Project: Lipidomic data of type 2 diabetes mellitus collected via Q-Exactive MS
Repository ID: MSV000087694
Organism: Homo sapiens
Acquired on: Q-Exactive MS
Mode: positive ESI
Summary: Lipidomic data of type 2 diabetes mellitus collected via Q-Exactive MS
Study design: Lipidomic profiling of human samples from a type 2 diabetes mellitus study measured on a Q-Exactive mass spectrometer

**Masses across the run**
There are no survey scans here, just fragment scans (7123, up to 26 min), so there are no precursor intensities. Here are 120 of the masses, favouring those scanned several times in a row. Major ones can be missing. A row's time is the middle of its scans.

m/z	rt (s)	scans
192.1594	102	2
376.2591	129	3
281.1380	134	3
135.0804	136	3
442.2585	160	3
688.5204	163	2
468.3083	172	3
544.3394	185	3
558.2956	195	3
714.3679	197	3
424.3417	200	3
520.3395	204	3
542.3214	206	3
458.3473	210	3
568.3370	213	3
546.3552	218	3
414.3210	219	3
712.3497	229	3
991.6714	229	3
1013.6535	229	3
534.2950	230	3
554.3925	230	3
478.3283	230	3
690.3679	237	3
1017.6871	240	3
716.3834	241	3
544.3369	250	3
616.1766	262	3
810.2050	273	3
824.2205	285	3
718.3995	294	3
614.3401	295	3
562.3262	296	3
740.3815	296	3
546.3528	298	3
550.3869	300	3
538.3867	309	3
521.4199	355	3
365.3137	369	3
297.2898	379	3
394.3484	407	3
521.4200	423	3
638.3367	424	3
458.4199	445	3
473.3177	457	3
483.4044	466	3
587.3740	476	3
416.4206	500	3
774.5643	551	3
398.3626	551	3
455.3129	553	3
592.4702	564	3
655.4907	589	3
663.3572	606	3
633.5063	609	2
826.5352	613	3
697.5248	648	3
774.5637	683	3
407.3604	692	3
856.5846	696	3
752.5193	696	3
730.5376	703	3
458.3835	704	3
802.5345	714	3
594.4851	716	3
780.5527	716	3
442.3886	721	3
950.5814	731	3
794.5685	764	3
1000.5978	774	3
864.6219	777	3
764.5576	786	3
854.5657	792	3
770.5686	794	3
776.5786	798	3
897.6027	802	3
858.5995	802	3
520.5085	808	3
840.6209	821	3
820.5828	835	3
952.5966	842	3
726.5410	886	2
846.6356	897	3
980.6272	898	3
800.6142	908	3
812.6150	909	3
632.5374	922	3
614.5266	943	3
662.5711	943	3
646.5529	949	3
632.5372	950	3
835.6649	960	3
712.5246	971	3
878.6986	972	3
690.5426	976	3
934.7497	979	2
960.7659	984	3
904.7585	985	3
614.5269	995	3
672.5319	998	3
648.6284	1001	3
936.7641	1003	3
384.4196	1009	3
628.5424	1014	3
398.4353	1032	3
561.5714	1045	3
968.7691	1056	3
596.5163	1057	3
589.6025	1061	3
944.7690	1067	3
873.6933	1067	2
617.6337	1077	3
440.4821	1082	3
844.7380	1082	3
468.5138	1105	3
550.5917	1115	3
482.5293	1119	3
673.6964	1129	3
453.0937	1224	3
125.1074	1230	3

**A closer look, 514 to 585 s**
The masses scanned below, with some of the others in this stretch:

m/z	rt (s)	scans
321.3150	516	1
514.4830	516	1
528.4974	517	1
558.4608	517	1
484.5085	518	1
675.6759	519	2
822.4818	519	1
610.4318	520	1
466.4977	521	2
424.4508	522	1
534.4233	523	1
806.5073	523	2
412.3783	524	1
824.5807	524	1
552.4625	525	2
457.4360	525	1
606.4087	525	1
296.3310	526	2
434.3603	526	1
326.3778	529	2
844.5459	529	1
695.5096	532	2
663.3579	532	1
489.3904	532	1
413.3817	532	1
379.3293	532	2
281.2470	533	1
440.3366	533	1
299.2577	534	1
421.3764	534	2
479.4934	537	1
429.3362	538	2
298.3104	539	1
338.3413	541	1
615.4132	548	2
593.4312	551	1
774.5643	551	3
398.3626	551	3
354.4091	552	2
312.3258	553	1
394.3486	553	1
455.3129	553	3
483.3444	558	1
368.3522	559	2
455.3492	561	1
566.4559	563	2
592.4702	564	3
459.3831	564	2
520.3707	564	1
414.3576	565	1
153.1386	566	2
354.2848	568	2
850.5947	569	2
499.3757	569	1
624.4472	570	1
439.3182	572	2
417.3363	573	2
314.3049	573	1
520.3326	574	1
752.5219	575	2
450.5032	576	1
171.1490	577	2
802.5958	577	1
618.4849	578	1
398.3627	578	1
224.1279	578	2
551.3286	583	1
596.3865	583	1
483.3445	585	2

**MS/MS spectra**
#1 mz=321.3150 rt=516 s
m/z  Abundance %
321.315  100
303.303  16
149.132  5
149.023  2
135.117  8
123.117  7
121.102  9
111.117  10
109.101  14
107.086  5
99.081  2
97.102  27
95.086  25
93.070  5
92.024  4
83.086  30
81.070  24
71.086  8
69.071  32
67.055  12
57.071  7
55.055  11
The ion is C22H41O+. May be an in-source fragment.
Assigned peaks: m/z 55.055 C4H7+ | m/z 57.071 C4H9+ | m/z 67.055 C5H7+ | m/z 69.071 C5H9+ | m/z 71.086 C5H11+ | m/z 81.070 C6H9+ | m/z 83.086 C6H11+ | m/z 93.070 C7H9+ | m/z 95.086 C7H11+ | m/z 97.102 C7H13+ | m/z 99.081 C6H11O+ | m/z 107.086 C8H11+ | m/z 109.101 C8H13+ | m/z 111.117 C8H15+ | m/z 121.102 C9H13+ | m/z 123.117 C9H15+ (C13H26O lost) | m/z 135.117 C10H15+ (C12H26O lost) | m/z 149.132 C11H17+ (C11H24O lost) | m/z 321.315 precursor

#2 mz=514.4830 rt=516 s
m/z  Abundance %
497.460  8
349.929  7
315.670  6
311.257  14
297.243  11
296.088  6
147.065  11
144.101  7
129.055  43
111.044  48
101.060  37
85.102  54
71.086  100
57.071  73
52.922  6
Ion C31H64NO4+, likely [M+NH4]+ of C31H60O4; structure open. Class: Fatty Acyls.
Assigned peaks: m/z 57.071 C4H9+ | m/z 71.086 C5H11+ | m/z 85.102 C6H13+ | m/z 101.060 C5H9O2+ | m/z 111.044 C6H7O2+ | m/z 129.055 C6H9O3+ | m/z 147.065 C6H11O4+
Possible structures for C31H60O4 [M+NH4]+ (probability): 0.11 1-O-dodecyl 6-O-tridecyl hexanedioate, CCCCCCCCCCCCCOC(=O)CCCCC(=O)OCCCCCCCCCCCC | 0.04 CC(C)CCCCCCCCCCOC(=O)CCCCC(=O)OCCCCCCCCCC(C)C (in silico) | 0.85 none of these

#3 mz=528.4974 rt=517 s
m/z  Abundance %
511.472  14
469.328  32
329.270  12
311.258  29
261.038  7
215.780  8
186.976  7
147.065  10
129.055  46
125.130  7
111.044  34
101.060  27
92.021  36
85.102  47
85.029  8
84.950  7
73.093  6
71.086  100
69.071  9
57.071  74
Ion C32H66NO4+, likely [M+NH4]+ of C32H62O4; structure open. Class: Fatty Acyls.
Assigned peaks: m/z 57.071 C4H9+ | m/z 69.071 C5H9+ | m/z 71.086 C5H11+ | m/z 85.029 C4H5O2+ | m/z 85.102 C6H13+ | m/z 101.060 C5H9O2+ | m/z 111.044 C6H7O2+ | m/z 129.055 C6H9O3+ | m/z 147.065 C6H11O4+ | m/z 329.270 C19H37O4+ (C13H29N lost) | m/z 511.472 C32H63O4+ (NH3 lost)
Possible structures for C32H62O4 [M+NH4]+ (probability): 0.23 bis(11-methyldodecyl) hexanedioate, CC(C)CCCCCCCCCCOC(=O)CCCCC(=O)OCCCCCCCCCCC(C)C | 0.06 ditridecyl hexanedioate, CCCCCCCCCCCCCOC(=O)CCCCC(=O)OCCCCCCCCCCCCC | 0.05 bis(3-butylnonyl) hexanedioate, CCCCCCC(CCCC)CCOC(=O)CCCCC(=O)OCCC(CCCC)CCCCCC | 0.66 none of these

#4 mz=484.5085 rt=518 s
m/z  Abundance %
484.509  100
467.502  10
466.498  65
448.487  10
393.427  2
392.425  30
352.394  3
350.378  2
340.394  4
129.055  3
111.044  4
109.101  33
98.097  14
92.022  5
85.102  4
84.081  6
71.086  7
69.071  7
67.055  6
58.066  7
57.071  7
Ion C31H66NO2+, likely [M+H]+ of C31H65NO2; structure open.
Assigned peaks: m/z 57.071 C4H9+ | m/z 58.066 C3H8N+ | m/z 67.055 C5H7+ | m/z 69.071 C5H9+ | m/z 71.086 C5H11+ | m/z 84.081 C5H10N+ | m/z 85.102 C6H13+ | m/z 98.097 C6H12N+ | m/z 109.101 C8H13+ | m/z 340.394 C23H50N+ (C8H16O2 lost) | m/z 352.394 C24H50N+ (C7H16O2 lost) | m/z 466.498 C31H64NO+ (H2O lost) | m/z 484.509 precursor

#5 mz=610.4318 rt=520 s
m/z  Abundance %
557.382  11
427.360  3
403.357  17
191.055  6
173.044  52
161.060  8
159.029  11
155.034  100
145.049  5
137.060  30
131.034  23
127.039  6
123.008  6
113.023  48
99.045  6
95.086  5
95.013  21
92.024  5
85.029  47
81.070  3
Ion C34H60NO8+, likely [M+NH4]+ of C34H56O8; structure open.
Assigned peaks: m/z 85.029 C4H5O2+ | m/z 95.013 C5H3O2+ | m/z 95.086 C7H11+ | m/z 99.045 C5H7O2+ | m/z 113.023 C5H5O3+ | m/z 127.039 C6H7O3+ | m/z 131.034 C5H7O4+ | m/z 137.060 C8H9O2+ | m/z 145.049 C6H9O4+ | m/z 155.034 C7H7O4+ | m/z 159.029 C6H7O5+ | m/z 161.060 C10H9O2+ | m/z 173.044 C7H9O5+ | m/z 191.055 C7H11O6+ | m/z 403.357 C27H47O2+

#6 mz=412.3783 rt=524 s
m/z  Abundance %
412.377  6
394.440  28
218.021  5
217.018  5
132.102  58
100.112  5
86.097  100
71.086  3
The ion is C25H50NO3+.
Assigned peaks: m/z 86.097 C5H12N+ | m/z 100.112 C6H14N+ | m/z 132.102 C6H14NO2+ | m/z 412.377 precursor

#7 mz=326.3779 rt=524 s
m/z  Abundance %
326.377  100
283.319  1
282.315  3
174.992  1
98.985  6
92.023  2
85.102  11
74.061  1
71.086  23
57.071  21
The ion is C22H48N+. Class: Organonitrogen compounds.
Assigned peaks: m/z 57.071 C4H9+ | m/z 71.086 C5H11+ | m/z 85.102 C6H13+ | m/z 326.377 precursor

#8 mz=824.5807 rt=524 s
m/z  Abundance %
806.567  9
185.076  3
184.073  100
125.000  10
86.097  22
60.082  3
Lipid PC 38:5;O (C46H82NO9P, [M+H]+); chains and positions are not fixed.
Assigned peaks: m/z 86.097 C5H12N+ | m/z 125.000 C2H6O4P+ | m/z 184.073 C5H15NO4P+

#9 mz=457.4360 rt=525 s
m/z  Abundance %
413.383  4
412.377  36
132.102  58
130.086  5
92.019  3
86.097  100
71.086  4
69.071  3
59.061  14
Ion C27H57N2O3+, likely [M+NH4]+ of C27H53NO3; structure open.
Assigned peaks: m/z 59.061 C2H7N2+ | m/z 86.097 C5H12N+ | m/z 130.086 C6H12NO2+ | m/z 132.102 C6H14NO2+
Possible structures for C27H53NO3 [M+NH4]+ (probability): 0.17 2-(henicosanoylamino)-4-methylpentanoic acid, CCCCCCCCCCCCCCCCCCCCC(=O)NC(CC(C)C)C(=O)O (in silico) | 0.03 2-(henicosanoylamino)-3-methylpentanoic acid, CCCCCCCCCCCCCCCCCCCCC(=O)NC(C(=O)O)C(C)CC (in silico) | 0.80 none of these

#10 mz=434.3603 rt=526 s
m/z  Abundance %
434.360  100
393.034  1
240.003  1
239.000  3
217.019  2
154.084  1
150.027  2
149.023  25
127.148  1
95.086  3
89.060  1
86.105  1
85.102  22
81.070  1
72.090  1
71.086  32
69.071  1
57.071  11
Ion C25H49NNaO3+, likely [M+Na]+ of C25H49NO3; structure open. Another ion of the same compound would help confirm this.
Assigned peaks: m/z 57.071 C4H9+ | m/z 71.086 C5H11+ | m/z 85.102 C6H13+ | m/z 95.086 C7H11+ | m/z 434.360 precursor

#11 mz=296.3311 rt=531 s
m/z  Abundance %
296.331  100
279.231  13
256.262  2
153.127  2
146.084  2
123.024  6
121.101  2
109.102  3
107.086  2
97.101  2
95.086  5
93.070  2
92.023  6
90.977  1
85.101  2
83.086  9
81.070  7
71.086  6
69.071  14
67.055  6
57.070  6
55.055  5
The ion is C20H42N+.
Assigned peaks: m/z 55.055 C4H7+ | m/z 57.070 C4H9+ | m/z 67.055 C5H7+ | m/z 69.071 C5H9+ | m/z 71.086 C5H11+ | m/z 81.070 C6H9+ | m/z 83.086 C6H11+ | m/z 85.101 C6H13+ | m/z 95.086 C7H11+ | m/z 97.101 C7H13+ (C13H29N lost) | m/z 109.102 C8H13+ | m/z 296.331 precursor

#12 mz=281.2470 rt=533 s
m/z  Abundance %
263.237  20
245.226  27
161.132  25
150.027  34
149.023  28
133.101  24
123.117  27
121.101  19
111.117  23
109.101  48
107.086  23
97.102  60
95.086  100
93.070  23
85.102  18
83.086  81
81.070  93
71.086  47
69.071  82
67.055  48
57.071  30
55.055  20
The ion is C18H33O2+. Class: Fatty Acyls.
Assigned peaks: m/z 55.055 C4H7+ | m/z 57.071 C4H9+ | m/z 67.055 C5H7+ | m/z 69.071 C5H9+ | m/z 71.086 C5H11+ | m/z 81.070 C6H9+ | m/z 83.086 C6H11+ (C12H22O2 lost) | m/z 85.102 C6H13+ (C12H20O2 lost) | m/z 93.070 C7H9+ (C11H24O2 lost) | m/z 95.086 C7H11+ (C11H22O2 lost) | m/z 97.102 C7H13+ (C11H20O2 lost) | m/z 107.086 C8H11+ (C10H22O2 lost) | m/z 109.101 C8H13+ (C10H20O2 lost) | m/z 111.117 C8H15+ (C10H18O2 lost) | m/z 121.101 C9H13+ (C9H20O2 lost) | m/z 123.117 C9H15+ (C9H18O2 lost) | m/z 133.101 C10H13+ | m/z 245.226 C18H29+ (2 H2O lost) | m/z 263.237 C18H31O+ (H2O lost)

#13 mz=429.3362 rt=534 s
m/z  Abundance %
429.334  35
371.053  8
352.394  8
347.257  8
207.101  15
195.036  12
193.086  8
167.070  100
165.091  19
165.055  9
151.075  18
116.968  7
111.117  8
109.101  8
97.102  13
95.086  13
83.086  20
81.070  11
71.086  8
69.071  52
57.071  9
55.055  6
The ion is C28H45O3+. Class: Prenol lipids.
Assigned peaks: m/z 55.055 C4H7+ | m/z 57.071 C4H9+ | m/z 69.071 C5H9+ | m/z 71.086 C5H11+ | m/z 81.070 C6H9+ | m/z 83.086 C6H11+ | m/z 95.086 C7H11+ | m/z 97.102 C7H13+ | m/z 109.101 C8H13+ | m/z 111.117 C8H15+ | m/z 151.075 C9H11O2+ | m/z 165.055 C9H9O3+ | m/z 165.091 C10H13O2+ | m/z 167.070 C9H11O3+ | m/z 193.086 C11H13O3+ | m/z 207.101 C12H15O3+ | m/z 429.334 precursor

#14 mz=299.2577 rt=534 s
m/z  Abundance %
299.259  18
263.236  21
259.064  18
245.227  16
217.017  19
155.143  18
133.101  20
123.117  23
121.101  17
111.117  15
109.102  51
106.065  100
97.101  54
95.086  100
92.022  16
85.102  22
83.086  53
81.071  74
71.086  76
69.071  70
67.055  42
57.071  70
The ion is C18H35O3+.
Assigned peaks: m/z 57.071 C4H9+ | m/z 67.055 C5H7+ | m/z 69.071 C5H9+ | m/z 71.086 C5H11+ | m/z 81.071 C6H9+ | m/z 83.086 C6H11+ | m/z 85.102 C6H13+ | m/z 95.086 C7H11+ | m/z 97.101 C7H13+ | m/z 109.102 C8H13+ (C10H22O3 lost) | m/z 111.117 C8H15+ (C10H20O3 lost) | m/z 121.101 C9H13+ | m/z 123.117 C9H15+ (C9H20O3 lost) | m/z 133.101 C10H13+ | m/z 155.143 C10H19O+ (C8H16O2 lost) | m/z 245.227 C18H29+ (3 H2O lost) | m/z 299.259 precursor
Possible structures (probability): 0.25 FA 18:1+1O, CCCCCCCCC1OC1CCCCCCCC(=O)O as [M+H]+ | 0.05 9,10-Dihydroxystearic acid, CCCCCCCCC(O)C(O)CCCCCCCC(=O)O as [M+H-H2O]+ | 0.70 none of these

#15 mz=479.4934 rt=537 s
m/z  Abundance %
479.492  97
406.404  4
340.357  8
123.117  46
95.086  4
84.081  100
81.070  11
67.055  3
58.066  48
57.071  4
Ion C31H63N2O+, likely [M+H]+ of C31H62N2O; structure open.
Assigned peaks: m/z 58.066 C3H8N+ | m/z 81.070 C6H9+ | m/z 84.081 C5H10N+ | m/z 123.117 C9H15+ | m/z 479.492 precursor
Possible structures for C31H62N2O [M+H]+ (probability): 0.19 CCCCCCCCCCCCCCCCCCCCCC(=O)NC1CC(C)(C)NC(C)(C)C1 (in silico) | 0.81 none of these

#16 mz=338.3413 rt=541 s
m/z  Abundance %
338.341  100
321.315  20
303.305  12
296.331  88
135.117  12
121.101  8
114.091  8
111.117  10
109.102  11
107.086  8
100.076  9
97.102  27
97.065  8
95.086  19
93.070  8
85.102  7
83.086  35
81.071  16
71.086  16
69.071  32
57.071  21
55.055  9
Ion C22H44NO+, likely [M+H]+ of C22H43NO; structure open.
Assigned peaks: m/z 55.055 C4H7+ | m/z 57.071 C4H9+ | m/z 69.071 C5H9+ | m/z 71.086 C5H11+ | m/z 81.071 C6H9+ | m/z 83.086 C6H11+ | m/z 85.102 C6H13+ | m/z 93.070 C7H9+ | m/z 95.086 C7H11+ | m/z 97.065 C6H9O+ | m/z 97.102 C7H13+ | m/z 100.076 C5H10NO+ | m/z 107.086 C8H11+ | m/z 109.102 C8H13+ | m/z 111.117 C8H15+ | m/z 114.091 C6H12NO+ | m/z 121.101 C9H13+ | m/z 135.117 C10H15+ | m/z 296.331 C20H42N+ (C2H2O lost) | m/z 303.305 C22H39+ (H2O + NH3 lost) | m/z 321.315 C22H41O+ (NH3 lost) | m/z 338.341 precursor

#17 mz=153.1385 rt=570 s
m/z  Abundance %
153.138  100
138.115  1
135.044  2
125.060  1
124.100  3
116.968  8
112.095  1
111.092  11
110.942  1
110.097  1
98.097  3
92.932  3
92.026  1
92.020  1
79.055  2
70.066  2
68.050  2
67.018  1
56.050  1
The ion is C9H17N2+.
Assigned peaks: m/z 56.050 C3H6N+ (C6H11N lost) | m/z 68.050 C4H6N+ (C5H11N lost) | m/z 70.066 C4H8N+ (C5H9N lost) | m/z 79.055 C6H7+ (C3H10N2 lost) | m/z 98.097 C6H12N+ (C3H5N lost) | m/z 110.097 C7H12N+ (C2H5N lost) | m/z 111.092 C6H11N2+ (C3H6 lost) | m/z 153.138 precursor

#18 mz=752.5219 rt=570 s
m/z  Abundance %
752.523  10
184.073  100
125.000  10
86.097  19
PC 34:5, C42H74NO8P, [M+H]+; phosphatidylcholine by its class-specific fragments.
Assigned peaks: m/z 86.097 C5H12N+ | m/z 125.000 C2H6O4P+ | m/z 184.073 C5H15NO4P+ | m/z 752.523 precursor

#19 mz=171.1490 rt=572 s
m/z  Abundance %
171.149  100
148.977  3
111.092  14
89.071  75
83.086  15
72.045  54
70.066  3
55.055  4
Ion C9H19N2O+, likely [M+H]+ of C9H18N2O; structure open.
Assigned peaks: m/z 55.055 C4H7+ (C5H12N2O lost) | m/z 70.066 C4H8N+ (C5H11NO lost) | m/z 72.045 C3H6NO+ (C6H13N lost) | m/z 83.086 C6H11+ (C3H8N2O lost) | m/z 89.071 C3H9N2O+ (C6H10 lost) | m/z 111.092 C6H11N2+ (C3H8O lost) | m/z 171.149 precursor
Possible structures for C9H18N2O [M+H]+ (probability): 0.28 3-Cyclohexyl-1,1-dimethylurea, CN(C)C(=O)NC1CCCCC1 | 0.72 none of these

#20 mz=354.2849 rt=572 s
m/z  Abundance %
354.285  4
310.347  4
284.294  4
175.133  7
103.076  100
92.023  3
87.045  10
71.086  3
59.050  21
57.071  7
Ion C17H40NO6+, likely [M+NH4]+ of C17H36O6; structure open.
Assigned peaks: m/z 57.071 C4H9+ | m/z 59.050 C3H7O+ | m/z 87.045 C4H7O2+ | m/z 103.076 C5H11O2+ | m/z 175.133 C9H19O3+ | m/z 354.285 precursor
Possible structures for C17H36O6 [M+NH4]+ (probability): 0.42 CCCCOCCOCCOCOCCOCCOCCCC | 0.58 none of these

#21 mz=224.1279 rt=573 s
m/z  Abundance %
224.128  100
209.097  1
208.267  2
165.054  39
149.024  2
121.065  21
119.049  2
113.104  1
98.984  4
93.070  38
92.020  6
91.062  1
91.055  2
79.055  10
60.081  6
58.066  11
The ion is C12H18NO3+.
Assigned peaks: m/z 58.066 C3H8N+ (C9H10O3 lost) | m/z 60.081 C3H10N+ (C9H8O3 lost) | m/z 79.055 C6H7+ (C6H11NO3 lost) | m/z 91.055 C7H7+ (C5H11NO3 lost) | m/z 93.070 C7H9+ (C5H9NO3 lost) | m/z 119.049 C8H7O+ (C4H11NO2 lost) | m/z 121.065 C8H9O+ (C4H9NO2 lost) | m/z 165.054 C9H9O3+ (C3H9N lost) | m/z 224.128 precursor
Possible structures for C12H18NO3 [M]+ (probability): 0.10 tyrosine betaine, C[N+](C)(C)C(Cc1ccc(O)cc1)C(=O)O | 0.05 C[N+](C)(C)CC(OC(=O)O)c1ccccc1 (in silico) | 0.85 none of these

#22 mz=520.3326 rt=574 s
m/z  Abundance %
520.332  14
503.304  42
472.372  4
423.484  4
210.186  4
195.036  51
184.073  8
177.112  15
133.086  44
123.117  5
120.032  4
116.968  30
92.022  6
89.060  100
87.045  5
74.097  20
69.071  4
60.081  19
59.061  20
The ion is C22H50NO12+. Class: Organooxygen compounds.
Assigned peaks: m/z 69.071 C5H9+ | m/z 87.045 C4H7O2+ | m/z 89.060 C4H9O2+ | m/z 123.117 C9H15+ | m/z 133.086 C6H13O3+ | m/z 177.112 C8H17O4+ | m/z 210.186 C13H24NO+ | m/z 520.332 precursor

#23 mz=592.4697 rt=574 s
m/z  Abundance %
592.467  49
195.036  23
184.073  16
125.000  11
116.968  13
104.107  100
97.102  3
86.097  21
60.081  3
Lipid LPC O-24:1 (C32H66NO6P, [M+H]+); chains and positions are not fixed.
Assigned peaks: m/z 86.097 C5H12N+ | m/z 104.107 C5H14NO+ | m/z 125.000 C2H6O4P+ | m/z 184.073 C5H15NO4P+ | m/z 592.467 precursor

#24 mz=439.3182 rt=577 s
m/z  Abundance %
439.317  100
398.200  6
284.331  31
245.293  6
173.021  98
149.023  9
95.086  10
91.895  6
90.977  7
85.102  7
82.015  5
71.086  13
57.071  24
The ion is C27H44NaO3+. Another ion of the same compound would help confirm this.
Assigned peaks: m/z 57.071 C4H9+ | m/z 71.086 C5H11+ | m/z 85.102 C6H13+ | m/z 95.086 C7H11+ | m/z 149.023 C8H5O3+ | m/z 173.021 C8H6NaO3+ | m/z 439.317 precursor

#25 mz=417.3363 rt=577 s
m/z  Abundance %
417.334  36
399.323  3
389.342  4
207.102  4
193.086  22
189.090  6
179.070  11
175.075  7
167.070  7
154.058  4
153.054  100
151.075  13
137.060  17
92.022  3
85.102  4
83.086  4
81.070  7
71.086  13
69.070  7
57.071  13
The ion is C27H45O3+.
Assigned peaks: m/z 57.071 C4H9+ | m/z 69.070 C5H9+ | m/z 71.086 C5H11+ | m/z 81.070 C6H9+ | m/z 137.060 C8H9O2+ | m/z 151.075 C9H11O2+ | m/z 153.054 C8H9O3+ | m/z 167.070 C9H11O3+ | m/z 175.075 C11H11O2+ | m/z 179.070 C10H11O3+ | m/z 193.086 C11H13O3+ | m/z 417.334 precursor

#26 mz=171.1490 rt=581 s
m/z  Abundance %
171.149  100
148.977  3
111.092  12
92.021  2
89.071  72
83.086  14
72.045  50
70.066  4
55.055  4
Ion C9H19N2O+, likely [M+H]+ of C9H18N2O; structure open.
Assigned peaks: m/z 55.055 C4H7+ (C5H12N2O lost) | m/z 70.066 C4H8N+ (C5H11NO lost) | m/z 72.045 C3H6NO+ (C6H13N lost) | m/z 83.086 C6H11+ (C3H8N2O lost) | m/z 89.071 C3H9N2O+ (C6H10 lost) | m/z 111.092 C6H11N2+ (C3H8O lost) | m/z 171.149 precursor
Possible structures for C9H18N2O [M+H]+ (probability): 0.28 3-Cyclohexyl-1,1-dimethylurea, CN(C)C(=O)NC1CCCCC1 | 0.72 none of these

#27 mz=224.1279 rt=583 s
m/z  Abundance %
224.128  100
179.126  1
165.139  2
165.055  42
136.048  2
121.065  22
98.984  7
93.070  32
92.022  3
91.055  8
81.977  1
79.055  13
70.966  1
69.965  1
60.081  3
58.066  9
The ion is C12H18NO3+.
Assigned peaks: m/z 58.066 C3H8N+ (C9H10O3 lost) | m/z 60.081 C3H10N+ (C9H8O3 lost) | m/z 79.055 C6H7+ (C6H11NO3 lost) | m/z 91.055 C7H7+ (C5H11NO3 lost) | m/z 93.070 C7H9+ (C5H9NO3 lost) | m/z 121.065 C8H9O+ (C4H9NO2 lost) | m/z 165.055 C9H9O3+ (C3H9N lost) | m/z 224.128 precursor
Possible structures for C12H18NO3 [M]+ (probability): 0.10 tyrosine betaine, C[N+](C)(C)C(Cc1ccc(O)cc1)C(=O)O | 0.05 C[N+](C)(C)CC(OC(=O)O)c1ccccc1 (in silico) | 0.85 none of these

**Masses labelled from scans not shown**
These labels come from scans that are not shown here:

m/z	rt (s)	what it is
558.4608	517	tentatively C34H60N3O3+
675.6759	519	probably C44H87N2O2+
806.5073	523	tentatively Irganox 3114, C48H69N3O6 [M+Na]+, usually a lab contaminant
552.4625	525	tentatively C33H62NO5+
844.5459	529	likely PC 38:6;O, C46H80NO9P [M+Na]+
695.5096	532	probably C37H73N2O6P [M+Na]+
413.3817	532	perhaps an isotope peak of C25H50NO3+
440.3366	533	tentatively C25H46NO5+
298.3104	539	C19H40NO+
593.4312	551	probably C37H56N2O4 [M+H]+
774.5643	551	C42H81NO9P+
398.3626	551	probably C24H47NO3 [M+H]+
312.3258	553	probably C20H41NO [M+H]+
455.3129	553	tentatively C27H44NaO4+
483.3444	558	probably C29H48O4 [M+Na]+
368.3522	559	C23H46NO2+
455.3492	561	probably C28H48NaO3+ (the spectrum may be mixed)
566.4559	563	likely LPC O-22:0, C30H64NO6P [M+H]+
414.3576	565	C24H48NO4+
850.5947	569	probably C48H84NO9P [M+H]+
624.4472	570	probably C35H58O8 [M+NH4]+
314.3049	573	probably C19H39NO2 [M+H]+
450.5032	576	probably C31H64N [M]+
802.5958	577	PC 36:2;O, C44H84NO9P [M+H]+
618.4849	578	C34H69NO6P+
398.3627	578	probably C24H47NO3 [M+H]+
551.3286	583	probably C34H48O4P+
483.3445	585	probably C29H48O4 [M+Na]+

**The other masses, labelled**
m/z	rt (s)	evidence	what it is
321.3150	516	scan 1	C22H41O+
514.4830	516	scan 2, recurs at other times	probably C31H60O4 [M+NH4]+ (perhaps background, or a peak's tail)
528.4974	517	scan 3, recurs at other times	probably C32H62O4 [M+NH4]+ (perhaps background, or a peak's tail)
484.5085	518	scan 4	probably C31H65NO2 [M+H]+
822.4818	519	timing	probably [M+K]+ of the molecule that gives 806.5073 (tentatively Irganox 3114), usually a lab contaminant
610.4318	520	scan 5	probably C34H56O8 [M+NH4]+
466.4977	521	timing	probably [M+H-H2O]+ of the molecule that gives 484.5085 (C31H65NO2)
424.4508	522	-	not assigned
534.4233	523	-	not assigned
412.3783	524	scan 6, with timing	probably [M+H]+ of the molecule that gives 434.3603 (C25H49NO3)
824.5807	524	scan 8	PC 38:5;O, C46H82NO9P [M+H]+
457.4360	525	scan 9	probably C27H53NO3 [M+NH4]+
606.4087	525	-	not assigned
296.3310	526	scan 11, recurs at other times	C20H42N+ (perhaps background, or a peak's tail)
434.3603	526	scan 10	probably C25H49NO3 [M+Na]+
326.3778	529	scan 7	C22H48N+
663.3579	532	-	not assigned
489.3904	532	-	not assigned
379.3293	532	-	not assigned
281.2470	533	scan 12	C18H33O2+
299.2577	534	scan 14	C18H35O3+
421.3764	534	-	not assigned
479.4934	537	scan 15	probably C31H62N2O [M+H]+
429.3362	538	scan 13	C28H45O3+
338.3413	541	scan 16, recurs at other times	probably C22H43NO [M+H]+ (perhaps background, or a peak's tail)
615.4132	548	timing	probably [M+Na]+ of the molecule that gives 593.4312 (C37H56N2O4)
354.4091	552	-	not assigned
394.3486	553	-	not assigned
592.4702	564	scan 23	LPC O-24:1, C32H66NO6P [M+H]+
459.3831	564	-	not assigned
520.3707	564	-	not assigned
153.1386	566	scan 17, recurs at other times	C9H17N2+ (perhaps background, or a peak's tail)
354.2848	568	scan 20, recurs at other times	probably C17H36O6 [M+NH4]+ (perhaps background, or a peak's tail)
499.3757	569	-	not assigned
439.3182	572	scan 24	probably C27H44NaO3+
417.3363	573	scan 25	C27H45O3+
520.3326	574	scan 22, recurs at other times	C22H50NO12+ (perhaps background, or a peak's tail)
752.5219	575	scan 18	PC 34:5, C42H74NO8P [M+H]+
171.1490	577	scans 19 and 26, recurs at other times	probably C9H18N2O [M+H]+ (perhaps background, or a peak's tail)
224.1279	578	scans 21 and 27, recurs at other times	C12H18NO3+ (perhaps background, or a peak's tail)
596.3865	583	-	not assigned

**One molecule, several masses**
- At 518 s, 2 masses probably come from one molecule, C31H65NO2: 484.5085 [M+H]+ and 466.4977 [M+H-H2O]+.
- At 523 s, 2 masses probably come from one molecule, tentatively Irganox 3114 (C48H69N3O6), usually a lab contaminant: 806.5073 [M+Na]+ and 822.4818 [M+K]+.
- At 526 s, 2 masses probably come from one molecule, C25H49NO3: 434.3603 [M+Na]+ and 412.3783 [M+H]+.
- At 551 s, 2 masses probably come from one molecule, C37H56N2O4: 593.4312 [M+H]+ and 615.4132 [M+Na]+.